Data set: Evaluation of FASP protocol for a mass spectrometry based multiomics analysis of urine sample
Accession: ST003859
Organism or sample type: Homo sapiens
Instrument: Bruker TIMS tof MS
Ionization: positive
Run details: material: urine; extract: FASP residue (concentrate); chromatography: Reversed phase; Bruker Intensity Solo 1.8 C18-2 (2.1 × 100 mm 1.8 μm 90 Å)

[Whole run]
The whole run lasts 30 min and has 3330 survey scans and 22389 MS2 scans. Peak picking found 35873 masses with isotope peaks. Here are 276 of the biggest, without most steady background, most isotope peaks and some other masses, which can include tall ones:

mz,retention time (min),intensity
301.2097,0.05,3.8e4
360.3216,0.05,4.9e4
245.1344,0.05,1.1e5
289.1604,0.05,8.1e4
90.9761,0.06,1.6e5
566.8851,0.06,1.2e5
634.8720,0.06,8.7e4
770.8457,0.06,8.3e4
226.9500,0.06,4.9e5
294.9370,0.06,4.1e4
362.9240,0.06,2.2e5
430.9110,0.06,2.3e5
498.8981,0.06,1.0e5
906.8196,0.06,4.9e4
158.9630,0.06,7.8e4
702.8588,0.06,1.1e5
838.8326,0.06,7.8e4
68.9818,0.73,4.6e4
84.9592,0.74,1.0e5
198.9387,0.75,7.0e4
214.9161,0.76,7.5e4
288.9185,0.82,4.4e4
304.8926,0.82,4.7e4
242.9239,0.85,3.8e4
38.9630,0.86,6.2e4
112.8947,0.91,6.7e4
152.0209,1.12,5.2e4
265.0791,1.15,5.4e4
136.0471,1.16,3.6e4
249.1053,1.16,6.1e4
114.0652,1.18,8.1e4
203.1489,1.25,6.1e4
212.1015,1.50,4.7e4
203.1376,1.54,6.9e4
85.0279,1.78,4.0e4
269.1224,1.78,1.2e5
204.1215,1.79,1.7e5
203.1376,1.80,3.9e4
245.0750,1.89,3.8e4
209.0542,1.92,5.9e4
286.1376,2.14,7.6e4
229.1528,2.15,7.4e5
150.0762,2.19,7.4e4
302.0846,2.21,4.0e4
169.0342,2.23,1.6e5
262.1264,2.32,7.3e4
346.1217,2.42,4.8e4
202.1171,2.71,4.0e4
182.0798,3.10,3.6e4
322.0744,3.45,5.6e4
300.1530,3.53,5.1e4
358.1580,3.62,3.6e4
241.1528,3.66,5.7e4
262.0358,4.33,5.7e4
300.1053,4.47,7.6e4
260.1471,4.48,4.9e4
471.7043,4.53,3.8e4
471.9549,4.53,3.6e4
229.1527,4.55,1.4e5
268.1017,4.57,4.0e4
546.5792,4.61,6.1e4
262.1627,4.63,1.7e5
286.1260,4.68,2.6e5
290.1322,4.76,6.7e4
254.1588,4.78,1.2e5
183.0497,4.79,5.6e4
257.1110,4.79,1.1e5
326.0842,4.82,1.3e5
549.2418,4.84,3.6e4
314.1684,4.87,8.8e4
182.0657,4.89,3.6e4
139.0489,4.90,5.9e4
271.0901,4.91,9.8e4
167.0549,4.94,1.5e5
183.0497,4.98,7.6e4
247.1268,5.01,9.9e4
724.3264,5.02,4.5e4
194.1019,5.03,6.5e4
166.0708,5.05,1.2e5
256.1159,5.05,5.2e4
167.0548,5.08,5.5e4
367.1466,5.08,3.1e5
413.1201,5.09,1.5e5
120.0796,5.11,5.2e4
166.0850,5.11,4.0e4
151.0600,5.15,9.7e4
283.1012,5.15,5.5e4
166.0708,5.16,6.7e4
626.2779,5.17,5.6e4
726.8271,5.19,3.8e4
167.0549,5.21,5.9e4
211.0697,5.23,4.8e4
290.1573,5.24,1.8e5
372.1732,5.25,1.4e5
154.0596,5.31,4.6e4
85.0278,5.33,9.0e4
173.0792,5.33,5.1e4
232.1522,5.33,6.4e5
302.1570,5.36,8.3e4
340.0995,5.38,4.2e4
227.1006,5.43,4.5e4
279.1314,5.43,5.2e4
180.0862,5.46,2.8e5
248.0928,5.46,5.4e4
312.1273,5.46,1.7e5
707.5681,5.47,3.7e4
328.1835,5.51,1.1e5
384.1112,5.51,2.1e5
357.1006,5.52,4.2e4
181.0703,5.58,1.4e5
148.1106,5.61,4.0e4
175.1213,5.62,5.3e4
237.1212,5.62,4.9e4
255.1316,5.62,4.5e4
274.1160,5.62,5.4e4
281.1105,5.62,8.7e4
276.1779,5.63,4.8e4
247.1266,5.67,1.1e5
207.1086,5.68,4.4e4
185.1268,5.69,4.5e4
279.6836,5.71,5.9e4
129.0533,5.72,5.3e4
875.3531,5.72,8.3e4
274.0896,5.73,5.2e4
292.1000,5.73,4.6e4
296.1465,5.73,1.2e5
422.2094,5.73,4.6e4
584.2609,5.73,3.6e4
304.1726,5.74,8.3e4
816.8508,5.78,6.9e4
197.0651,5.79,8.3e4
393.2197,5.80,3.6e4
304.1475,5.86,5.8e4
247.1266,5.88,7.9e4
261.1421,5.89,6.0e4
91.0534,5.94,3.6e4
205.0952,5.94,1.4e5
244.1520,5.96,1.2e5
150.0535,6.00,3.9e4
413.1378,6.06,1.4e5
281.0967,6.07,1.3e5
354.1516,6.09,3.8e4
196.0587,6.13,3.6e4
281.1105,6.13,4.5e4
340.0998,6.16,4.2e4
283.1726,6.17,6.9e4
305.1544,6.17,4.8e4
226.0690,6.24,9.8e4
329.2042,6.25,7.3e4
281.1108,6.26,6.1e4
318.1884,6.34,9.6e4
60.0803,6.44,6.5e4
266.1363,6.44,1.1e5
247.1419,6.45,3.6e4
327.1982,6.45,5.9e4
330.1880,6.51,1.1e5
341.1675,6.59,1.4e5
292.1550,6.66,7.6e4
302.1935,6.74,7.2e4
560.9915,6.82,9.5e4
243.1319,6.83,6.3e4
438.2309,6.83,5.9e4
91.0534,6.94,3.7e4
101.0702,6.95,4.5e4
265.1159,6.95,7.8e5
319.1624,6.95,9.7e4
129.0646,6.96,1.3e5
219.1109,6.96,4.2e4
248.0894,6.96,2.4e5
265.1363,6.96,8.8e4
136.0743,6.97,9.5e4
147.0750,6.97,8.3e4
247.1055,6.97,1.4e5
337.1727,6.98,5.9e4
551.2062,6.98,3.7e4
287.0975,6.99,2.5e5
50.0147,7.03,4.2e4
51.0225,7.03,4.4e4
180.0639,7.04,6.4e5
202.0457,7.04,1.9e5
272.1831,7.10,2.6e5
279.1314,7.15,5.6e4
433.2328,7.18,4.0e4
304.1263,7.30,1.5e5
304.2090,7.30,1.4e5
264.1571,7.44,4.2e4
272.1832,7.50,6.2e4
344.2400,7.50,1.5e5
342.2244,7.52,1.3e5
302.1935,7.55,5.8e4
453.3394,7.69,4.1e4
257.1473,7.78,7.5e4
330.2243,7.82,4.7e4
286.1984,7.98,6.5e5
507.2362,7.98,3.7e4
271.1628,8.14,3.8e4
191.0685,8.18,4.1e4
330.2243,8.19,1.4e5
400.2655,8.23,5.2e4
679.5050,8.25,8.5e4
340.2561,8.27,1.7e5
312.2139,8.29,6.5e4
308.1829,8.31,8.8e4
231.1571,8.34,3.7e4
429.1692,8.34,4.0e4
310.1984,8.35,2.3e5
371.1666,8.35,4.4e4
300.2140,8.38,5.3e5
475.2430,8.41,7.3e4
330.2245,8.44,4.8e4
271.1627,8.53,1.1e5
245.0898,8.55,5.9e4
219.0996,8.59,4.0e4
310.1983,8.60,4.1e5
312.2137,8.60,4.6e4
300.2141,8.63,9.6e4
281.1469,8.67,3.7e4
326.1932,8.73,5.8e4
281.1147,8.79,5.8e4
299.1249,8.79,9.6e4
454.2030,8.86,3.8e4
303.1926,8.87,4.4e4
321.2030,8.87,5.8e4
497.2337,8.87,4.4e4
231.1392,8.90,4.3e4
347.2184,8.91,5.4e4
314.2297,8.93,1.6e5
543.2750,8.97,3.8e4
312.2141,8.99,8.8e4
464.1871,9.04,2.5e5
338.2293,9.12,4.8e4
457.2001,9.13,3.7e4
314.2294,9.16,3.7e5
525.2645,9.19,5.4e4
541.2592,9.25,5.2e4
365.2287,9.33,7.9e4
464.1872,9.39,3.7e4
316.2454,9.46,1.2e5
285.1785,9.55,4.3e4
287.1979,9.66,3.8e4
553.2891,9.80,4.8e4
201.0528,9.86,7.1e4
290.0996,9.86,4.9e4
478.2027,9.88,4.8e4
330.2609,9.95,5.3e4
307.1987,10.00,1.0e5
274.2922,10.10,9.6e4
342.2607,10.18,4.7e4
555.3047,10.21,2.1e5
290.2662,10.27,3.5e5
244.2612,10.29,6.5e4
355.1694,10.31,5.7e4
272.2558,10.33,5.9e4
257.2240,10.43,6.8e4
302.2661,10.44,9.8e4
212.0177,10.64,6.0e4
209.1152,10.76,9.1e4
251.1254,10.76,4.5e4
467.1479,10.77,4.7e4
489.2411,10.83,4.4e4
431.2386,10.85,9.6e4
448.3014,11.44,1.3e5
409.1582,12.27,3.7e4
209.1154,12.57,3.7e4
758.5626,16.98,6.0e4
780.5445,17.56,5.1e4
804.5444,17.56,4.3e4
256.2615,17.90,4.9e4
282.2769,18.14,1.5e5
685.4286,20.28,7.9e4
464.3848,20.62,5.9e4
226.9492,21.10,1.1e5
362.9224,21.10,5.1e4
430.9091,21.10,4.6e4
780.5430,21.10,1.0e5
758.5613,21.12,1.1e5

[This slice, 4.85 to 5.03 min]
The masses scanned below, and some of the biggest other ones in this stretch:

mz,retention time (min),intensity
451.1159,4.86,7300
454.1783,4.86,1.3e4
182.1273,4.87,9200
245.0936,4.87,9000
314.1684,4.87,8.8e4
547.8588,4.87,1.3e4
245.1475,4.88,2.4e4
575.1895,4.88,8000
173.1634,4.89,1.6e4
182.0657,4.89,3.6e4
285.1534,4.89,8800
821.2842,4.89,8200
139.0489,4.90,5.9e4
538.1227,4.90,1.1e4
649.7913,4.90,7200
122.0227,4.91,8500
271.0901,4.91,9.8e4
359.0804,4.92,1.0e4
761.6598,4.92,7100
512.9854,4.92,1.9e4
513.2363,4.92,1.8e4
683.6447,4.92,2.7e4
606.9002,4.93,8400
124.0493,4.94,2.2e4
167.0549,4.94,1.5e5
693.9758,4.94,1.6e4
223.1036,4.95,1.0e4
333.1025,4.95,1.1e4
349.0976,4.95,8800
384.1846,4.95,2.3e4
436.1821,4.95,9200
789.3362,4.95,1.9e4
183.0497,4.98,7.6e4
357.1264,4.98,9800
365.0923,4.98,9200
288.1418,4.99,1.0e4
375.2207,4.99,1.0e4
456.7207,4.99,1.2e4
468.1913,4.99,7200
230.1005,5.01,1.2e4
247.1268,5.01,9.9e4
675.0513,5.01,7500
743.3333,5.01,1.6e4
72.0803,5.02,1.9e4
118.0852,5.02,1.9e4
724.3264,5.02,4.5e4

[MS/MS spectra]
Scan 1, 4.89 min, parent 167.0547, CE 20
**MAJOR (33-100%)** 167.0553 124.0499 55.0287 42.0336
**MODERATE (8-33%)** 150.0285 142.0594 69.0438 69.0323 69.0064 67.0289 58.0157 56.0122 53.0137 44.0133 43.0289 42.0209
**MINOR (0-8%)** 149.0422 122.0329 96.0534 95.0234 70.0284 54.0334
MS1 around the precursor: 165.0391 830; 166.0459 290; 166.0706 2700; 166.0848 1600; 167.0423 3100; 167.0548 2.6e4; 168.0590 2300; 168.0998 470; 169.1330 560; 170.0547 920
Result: The ion is C6H7N4O2+. Estimated probability 1.00. Likely class: Imidazopyrimidines.

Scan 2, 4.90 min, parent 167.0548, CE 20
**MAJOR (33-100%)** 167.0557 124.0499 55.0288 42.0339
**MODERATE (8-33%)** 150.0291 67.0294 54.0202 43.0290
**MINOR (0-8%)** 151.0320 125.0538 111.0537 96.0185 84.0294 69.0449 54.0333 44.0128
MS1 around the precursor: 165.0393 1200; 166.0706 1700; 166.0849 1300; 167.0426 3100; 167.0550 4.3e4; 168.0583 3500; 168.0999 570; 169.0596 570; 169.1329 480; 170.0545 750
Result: The ion is C6H7N4O2+. Estimated probability 1.00.

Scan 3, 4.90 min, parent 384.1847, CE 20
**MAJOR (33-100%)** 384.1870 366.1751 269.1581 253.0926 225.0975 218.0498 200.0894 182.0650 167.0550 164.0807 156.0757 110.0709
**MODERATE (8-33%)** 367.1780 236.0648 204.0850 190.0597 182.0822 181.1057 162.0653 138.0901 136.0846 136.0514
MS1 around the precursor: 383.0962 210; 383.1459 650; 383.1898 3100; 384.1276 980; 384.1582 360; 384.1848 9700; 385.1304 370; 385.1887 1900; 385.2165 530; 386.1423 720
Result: Precursor loses H2O to 366.1751. Tentative composition C16H26N5O6+. Estimated probability 0.54.

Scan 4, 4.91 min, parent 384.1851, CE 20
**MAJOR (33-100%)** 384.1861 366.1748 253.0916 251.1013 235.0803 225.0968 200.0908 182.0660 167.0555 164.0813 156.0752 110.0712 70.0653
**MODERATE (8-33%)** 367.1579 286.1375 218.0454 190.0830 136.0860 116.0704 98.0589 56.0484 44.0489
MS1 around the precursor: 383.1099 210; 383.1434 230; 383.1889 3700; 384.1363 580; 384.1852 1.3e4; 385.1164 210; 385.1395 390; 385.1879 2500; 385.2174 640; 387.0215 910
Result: Precursor loses H2O to 366.1748. Tentative composition C16H26N5O6+. This scan alone may not settle the call. Estimated probability 0.78.

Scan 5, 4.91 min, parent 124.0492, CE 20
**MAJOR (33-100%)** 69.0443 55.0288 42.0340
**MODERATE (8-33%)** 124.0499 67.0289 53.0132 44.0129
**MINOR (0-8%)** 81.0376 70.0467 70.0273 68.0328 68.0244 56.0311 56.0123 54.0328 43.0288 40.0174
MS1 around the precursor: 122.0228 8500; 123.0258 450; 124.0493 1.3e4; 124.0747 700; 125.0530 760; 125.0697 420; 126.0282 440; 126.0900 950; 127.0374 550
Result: Appears at about the same time as scan 1, which has this ion among its fragments, so it may be a piece formed before the scan. Going by this scan only: The ion is C5H6N3O+. Estimated probability 1.00.

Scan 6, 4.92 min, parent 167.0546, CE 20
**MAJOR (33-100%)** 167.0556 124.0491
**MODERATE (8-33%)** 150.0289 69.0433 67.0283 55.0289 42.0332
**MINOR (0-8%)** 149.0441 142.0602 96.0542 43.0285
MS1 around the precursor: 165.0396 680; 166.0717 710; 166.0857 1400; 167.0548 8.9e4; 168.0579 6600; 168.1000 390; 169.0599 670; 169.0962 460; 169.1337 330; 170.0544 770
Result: The ion is C6H7N4O2+. Estimated probability 1.00. Likely class: Imidazopyrimidines.

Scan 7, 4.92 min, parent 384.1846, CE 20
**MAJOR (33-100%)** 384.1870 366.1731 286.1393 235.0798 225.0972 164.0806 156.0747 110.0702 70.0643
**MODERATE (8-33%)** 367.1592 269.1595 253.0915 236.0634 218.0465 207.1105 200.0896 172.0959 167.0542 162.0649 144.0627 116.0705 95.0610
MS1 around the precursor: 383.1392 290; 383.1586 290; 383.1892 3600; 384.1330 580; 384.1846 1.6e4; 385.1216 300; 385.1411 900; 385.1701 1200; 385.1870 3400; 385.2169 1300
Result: Precursor loses NH3 to 367.1592. Tentative composition C16H26N5O6+. Estimated probability 0.57.
Possible structures for C16H25N5O6 [M+H]+ (probability): 0.10 CC(C)CC(N)C(=O)NC(CC(=O)O)C(=O)NC(Cc1cnc[nH]1)C(=O)O; 0.09 CCC(C)C(NC(=O)C(CC(=O)O)NC(=O)C(N)Cc1cnc[nH]1)C(=O)O; 0.03 CCC(C)C(N)C(=O)NC(CC(=O)O)C(=O)NC(Cc1cnc[nH]1)C(=O)O; 0.78 none of these

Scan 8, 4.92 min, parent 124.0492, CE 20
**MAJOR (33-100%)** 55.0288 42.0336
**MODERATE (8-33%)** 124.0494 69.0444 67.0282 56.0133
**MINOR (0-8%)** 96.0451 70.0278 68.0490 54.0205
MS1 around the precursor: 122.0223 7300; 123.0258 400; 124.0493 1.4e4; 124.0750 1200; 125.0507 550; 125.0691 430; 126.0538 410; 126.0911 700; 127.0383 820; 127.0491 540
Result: Appears at about the same time as scan 1, whose fragments include this mass, so it may be a piece formed before the scan. Without that clue: The ion is C5H6N3O+. Estimated probability 1.00.

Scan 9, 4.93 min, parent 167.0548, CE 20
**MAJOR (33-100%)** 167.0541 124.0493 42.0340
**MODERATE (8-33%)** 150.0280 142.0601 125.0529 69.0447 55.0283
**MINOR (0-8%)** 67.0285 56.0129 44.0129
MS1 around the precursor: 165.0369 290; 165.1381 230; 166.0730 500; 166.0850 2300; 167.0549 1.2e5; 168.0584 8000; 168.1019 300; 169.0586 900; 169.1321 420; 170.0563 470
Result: The ion is C6H7N4O2+. Estimated probability 1.00. Likely class: Imidazopyrimidines.

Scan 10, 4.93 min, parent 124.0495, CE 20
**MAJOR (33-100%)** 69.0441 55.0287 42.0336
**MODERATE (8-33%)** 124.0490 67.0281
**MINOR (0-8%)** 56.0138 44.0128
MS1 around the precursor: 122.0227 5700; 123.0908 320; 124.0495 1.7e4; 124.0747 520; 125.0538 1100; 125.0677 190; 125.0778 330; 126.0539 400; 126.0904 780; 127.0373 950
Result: Appears at about the same time as scan 1, which has this ion among its fragments, so it may be a piece broken off in the ion source. From this scan alone: The ion is C5H6N3O+. Estimated probability 1.00.

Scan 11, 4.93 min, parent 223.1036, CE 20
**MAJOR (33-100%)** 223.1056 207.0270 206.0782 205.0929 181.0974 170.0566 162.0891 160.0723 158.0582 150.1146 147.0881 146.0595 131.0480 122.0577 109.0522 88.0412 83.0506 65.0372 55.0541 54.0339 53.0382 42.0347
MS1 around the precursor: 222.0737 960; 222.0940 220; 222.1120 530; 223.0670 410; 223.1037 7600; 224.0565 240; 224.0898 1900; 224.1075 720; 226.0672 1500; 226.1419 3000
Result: Precursor loses NH3 to 206.0782, H2O to 205.0929. Fragments with one fitting formula: 55.0541 C4H7+, 54.0339 C3H4N+, 53.0382 C4H5+. No formula scored well. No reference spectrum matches.

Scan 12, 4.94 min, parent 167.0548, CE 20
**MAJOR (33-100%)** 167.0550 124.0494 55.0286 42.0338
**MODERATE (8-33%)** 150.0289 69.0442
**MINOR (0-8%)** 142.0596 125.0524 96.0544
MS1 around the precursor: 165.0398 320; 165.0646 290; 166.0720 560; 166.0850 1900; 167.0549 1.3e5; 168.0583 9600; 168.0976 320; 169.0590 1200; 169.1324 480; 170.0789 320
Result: The ion is C6H7N4O2+. Estimated probability 1.00. Likely class: Imidazopyrimidines.

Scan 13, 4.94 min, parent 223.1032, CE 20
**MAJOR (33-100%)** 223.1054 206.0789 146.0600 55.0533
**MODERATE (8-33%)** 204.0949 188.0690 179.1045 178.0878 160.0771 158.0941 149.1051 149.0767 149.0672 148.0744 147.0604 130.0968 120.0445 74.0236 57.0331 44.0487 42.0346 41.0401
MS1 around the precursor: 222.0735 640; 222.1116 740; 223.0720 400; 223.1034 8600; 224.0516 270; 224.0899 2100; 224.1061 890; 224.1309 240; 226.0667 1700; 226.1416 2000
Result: Fragments with one fitting formula: 74.0236 C2H4NO2+, 57.0331 C3H5O+, 44.0487 C2H6N+. No formula scored well. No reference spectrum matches.

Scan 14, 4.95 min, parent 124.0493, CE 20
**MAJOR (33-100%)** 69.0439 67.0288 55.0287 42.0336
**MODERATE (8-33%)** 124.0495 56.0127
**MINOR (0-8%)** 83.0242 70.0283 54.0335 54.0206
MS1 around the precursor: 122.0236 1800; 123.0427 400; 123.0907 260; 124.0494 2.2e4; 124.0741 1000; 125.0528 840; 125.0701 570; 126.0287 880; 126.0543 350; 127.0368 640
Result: Elutes with scan 1, which has this ion among its fragments, so it may be a piece formed before the scan. Without that clue: Likely formula C5H5N3O ([M+H]+, ion C5H6N3O+). Estimated probability 0.98.

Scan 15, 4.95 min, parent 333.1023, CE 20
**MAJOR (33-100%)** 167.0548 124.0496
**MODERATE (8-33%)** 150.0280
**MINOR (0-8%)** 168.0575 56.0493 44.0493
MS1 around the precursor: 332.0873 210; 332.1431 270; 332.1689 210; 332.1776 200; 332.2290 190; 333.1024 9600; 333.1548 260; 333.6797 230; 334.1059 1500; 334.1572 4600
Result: The ion is C12H13N8O4+. Estimated probability 0.98.

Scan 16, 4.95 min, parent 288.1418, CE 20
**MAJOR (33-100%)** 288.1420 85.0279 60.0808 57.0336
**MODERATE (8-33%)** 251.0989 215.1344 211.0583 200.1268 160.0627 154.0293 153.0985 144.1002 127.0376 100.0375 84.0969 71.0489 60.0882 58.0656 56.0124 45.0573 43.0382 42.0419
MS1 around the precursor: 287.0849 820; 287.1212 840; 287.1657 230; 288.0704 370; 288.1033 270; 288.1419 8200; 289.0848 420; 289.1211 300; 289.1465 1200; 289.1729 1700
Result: Tentative composition C13H22NO6+. Estimated probability 0.57.

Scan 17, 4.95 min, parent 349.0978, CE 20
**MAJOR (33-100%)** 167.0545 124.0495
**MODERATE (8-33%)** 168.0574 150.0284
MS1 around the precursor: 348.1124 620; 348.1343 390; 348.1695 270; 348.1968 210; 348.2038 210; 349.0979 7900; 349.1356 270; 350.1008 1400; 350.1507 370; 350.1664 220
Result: Reads as siloxane background ion. Estimated probability 0.95.

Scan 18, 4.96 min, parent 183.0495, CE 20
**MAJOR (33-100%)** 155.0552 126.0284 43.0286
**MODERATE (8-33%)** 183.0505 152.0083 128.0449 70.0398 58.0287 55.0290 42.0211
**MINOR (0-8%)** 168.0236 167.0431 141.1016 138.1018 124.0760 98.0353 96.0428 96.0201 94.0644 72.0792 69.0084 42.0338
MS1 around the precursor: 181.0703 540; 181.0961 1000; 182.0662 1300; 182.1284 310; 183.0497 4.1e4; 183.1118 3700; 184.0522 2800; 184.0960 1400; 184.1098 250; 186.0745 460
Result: C6H6N4O3, [M+H]+: 1-methyluric acid or an isomer (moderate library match). Cn1c(=O)[nH]c2[nH]c(=O)[nH]c2c1=O

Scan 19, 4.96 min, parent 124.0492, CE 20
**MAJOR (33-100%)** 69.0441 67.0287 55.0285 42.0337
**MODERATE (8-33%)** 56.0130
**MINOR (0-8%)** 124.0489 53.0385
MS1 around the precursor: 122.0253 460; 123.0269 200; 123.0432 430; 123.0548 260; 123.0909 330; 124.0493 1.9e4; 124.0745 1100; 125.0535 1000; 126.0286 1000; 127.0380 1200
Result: Comes out with scan 1, whose fragments include this mass, so it may be a piece broken off in the ion source. From this scan alone: The ion is C5H6N3O+. Estimated probability 1.00.

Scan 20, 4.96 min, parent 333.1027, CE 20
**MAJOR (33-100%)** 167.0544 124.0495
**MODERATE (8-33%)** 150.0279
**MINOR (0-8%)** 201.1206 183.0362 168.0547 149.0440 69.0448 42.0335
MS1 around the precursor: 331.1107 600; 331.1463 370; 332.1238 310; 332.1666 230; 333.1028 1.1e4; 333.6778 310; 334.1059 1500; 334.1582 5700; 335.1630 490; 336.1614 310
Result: The ion is C12H13N8O4+. Estimated probability 0.98. Likely class: Imidazopyrimidines.

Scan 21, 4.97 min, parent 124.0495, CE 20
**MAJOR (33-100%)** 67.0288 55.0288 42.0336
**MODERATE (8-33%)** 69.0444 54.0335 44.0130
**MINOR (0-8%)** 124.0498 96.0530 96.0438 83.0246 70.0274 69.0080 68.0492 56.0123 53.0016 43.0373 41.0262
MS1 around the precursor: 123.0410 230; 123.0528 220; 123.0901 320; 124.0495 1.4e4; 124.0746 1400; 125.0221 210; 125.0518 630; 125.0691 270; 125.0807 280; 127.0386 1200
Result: Elutes with scan 1, which has this ion among its fragments, so it may be a piece formed before the scan. From this scan alone: Likely formula C5H5N3O ([M+H]+, ion C5H6N3O+). Estimated probability 0.96.

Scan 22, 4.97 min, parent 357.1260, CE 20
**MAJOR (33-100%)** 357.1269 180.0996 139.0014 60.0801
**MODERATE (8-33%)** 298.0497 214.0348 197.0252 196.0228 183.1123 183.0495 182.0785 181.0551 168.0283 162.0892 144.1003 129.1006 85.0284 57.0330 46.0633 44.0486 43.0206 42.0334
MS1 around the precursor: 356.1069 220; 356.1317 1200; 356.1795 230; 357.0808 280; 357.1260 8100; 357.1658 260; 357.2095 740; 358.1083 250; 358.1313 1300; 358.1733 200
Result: Tentative composition C15H21N2O8+. Estimated probability 0.65.
Possible structures for C15H20N2O8 [M+H]+ (probability): 0.10 C[N+](C)(C)CC(CC(=O)[O-])OC(=O)CNC(=O)c1ccc(C(=O)O)o1 (in silico); 0.05 C[N+](C)(C)CC(CC(=O)[O-])OC(=O)c1ccc(C(=O)NCC(=O)O)o1 (in silico); 0.85 none of these

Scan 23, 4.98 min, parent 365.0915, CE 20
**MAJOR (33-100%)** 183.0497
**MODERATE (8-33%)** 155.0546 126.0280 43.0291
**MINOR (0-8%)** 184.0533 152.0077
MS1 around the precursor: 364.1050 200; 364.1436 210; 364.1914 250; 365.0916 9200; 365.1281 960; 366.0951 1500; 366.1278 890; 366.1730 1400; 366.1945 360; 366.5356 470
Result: Elutes with scan 18, and the two masses fit one molecule, C6H6N4O3, as [M+H]+ there and [2M+H]+ here. So this ion is probably C12H13N8O6+.

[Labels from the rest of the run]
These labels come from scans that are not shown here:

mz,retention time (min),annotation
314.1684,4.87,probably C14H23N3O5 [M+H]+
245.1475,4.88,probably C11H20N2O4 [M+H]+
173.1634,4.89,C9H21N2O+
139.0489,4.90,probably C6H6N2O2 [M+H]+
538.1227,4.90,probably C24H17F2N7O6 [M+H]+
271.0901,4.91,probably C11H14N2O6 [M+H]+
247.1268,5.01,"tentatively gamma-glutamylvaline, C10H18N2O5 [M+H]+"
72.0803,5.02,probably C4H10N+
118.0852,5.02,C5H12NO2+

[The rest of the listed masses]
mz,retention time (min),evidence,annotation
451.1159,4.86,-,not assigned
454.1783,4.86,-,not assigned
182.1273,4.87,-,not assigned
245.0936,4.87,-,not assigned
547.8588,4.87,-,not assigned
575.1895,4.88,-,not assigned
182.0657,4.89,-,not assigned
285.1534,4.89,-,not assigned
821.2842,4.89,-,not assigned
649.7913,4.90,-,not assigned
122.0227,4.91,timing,probably [M+H-NH3]+ of the molecule that gives 139.0489 (C6H6N2O2)
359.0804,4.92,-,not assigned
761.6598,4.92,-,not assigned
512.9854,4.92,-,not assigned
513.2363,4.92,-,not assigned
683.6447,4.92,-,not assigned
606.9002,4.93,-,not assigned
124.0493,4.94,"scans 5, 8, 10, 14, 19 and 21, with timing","C5H6N3O+, probably an in-source fragment of the molecule that gives 167.0549 (C6H7N4O2+)"
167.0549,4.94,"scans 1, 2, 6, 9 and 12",C6H7N4O2+
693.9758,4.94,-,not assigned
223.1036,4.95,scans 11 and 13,not assigned
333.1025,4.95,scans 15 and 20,C12H13N8O4+
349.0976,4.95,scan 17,probably a siloxane background ion
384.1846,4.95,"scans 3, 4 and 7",tentatively C16H26N5O6+
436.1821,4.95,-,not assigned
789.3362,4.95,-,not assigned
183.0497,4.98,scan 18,"tentatively 1-methyluric acid or an isomer, C6H6N4O3 [M+H]+"
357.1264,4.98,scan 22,tentatively C15H21N2O8+
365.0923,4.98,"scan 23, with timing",probably [2M+H]+ of the molecule that gives 183.0497 (tentatively 1-methyluric acid or an isomer)
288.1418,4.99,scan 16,tentatively C13H22NO6+
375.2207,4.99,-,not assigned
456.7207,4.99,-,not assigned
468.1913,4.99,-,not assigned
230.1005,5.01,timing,probably [M+H-NH3]+ of the molecule that gives 247.1268 (tentatively gamma-glutamylvaline)
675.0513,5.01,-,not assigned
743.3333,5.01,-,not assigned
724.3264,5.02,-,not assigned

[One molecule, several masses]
- At 4.90 min, 2 masses probably come from one molecule, C6H6N2O2: 139.0489 [M+H]+ and 122.0227 [M+H-NH3]+.
- At 4.98 min, 2 masses probably come from one molecule, tentatively 1-methyluric acid or an isomer (C6H6N4O3): 183.0497 [M+H]+ and 365.0923 [2M+H]+.
- At 5.01 min, 2 masses probably come from one molecule, tentatively gamma-glutamylvaline (C10H18N2O5): 247.1268 [M+H]+ and 230.1005 [M+H-NH3]+.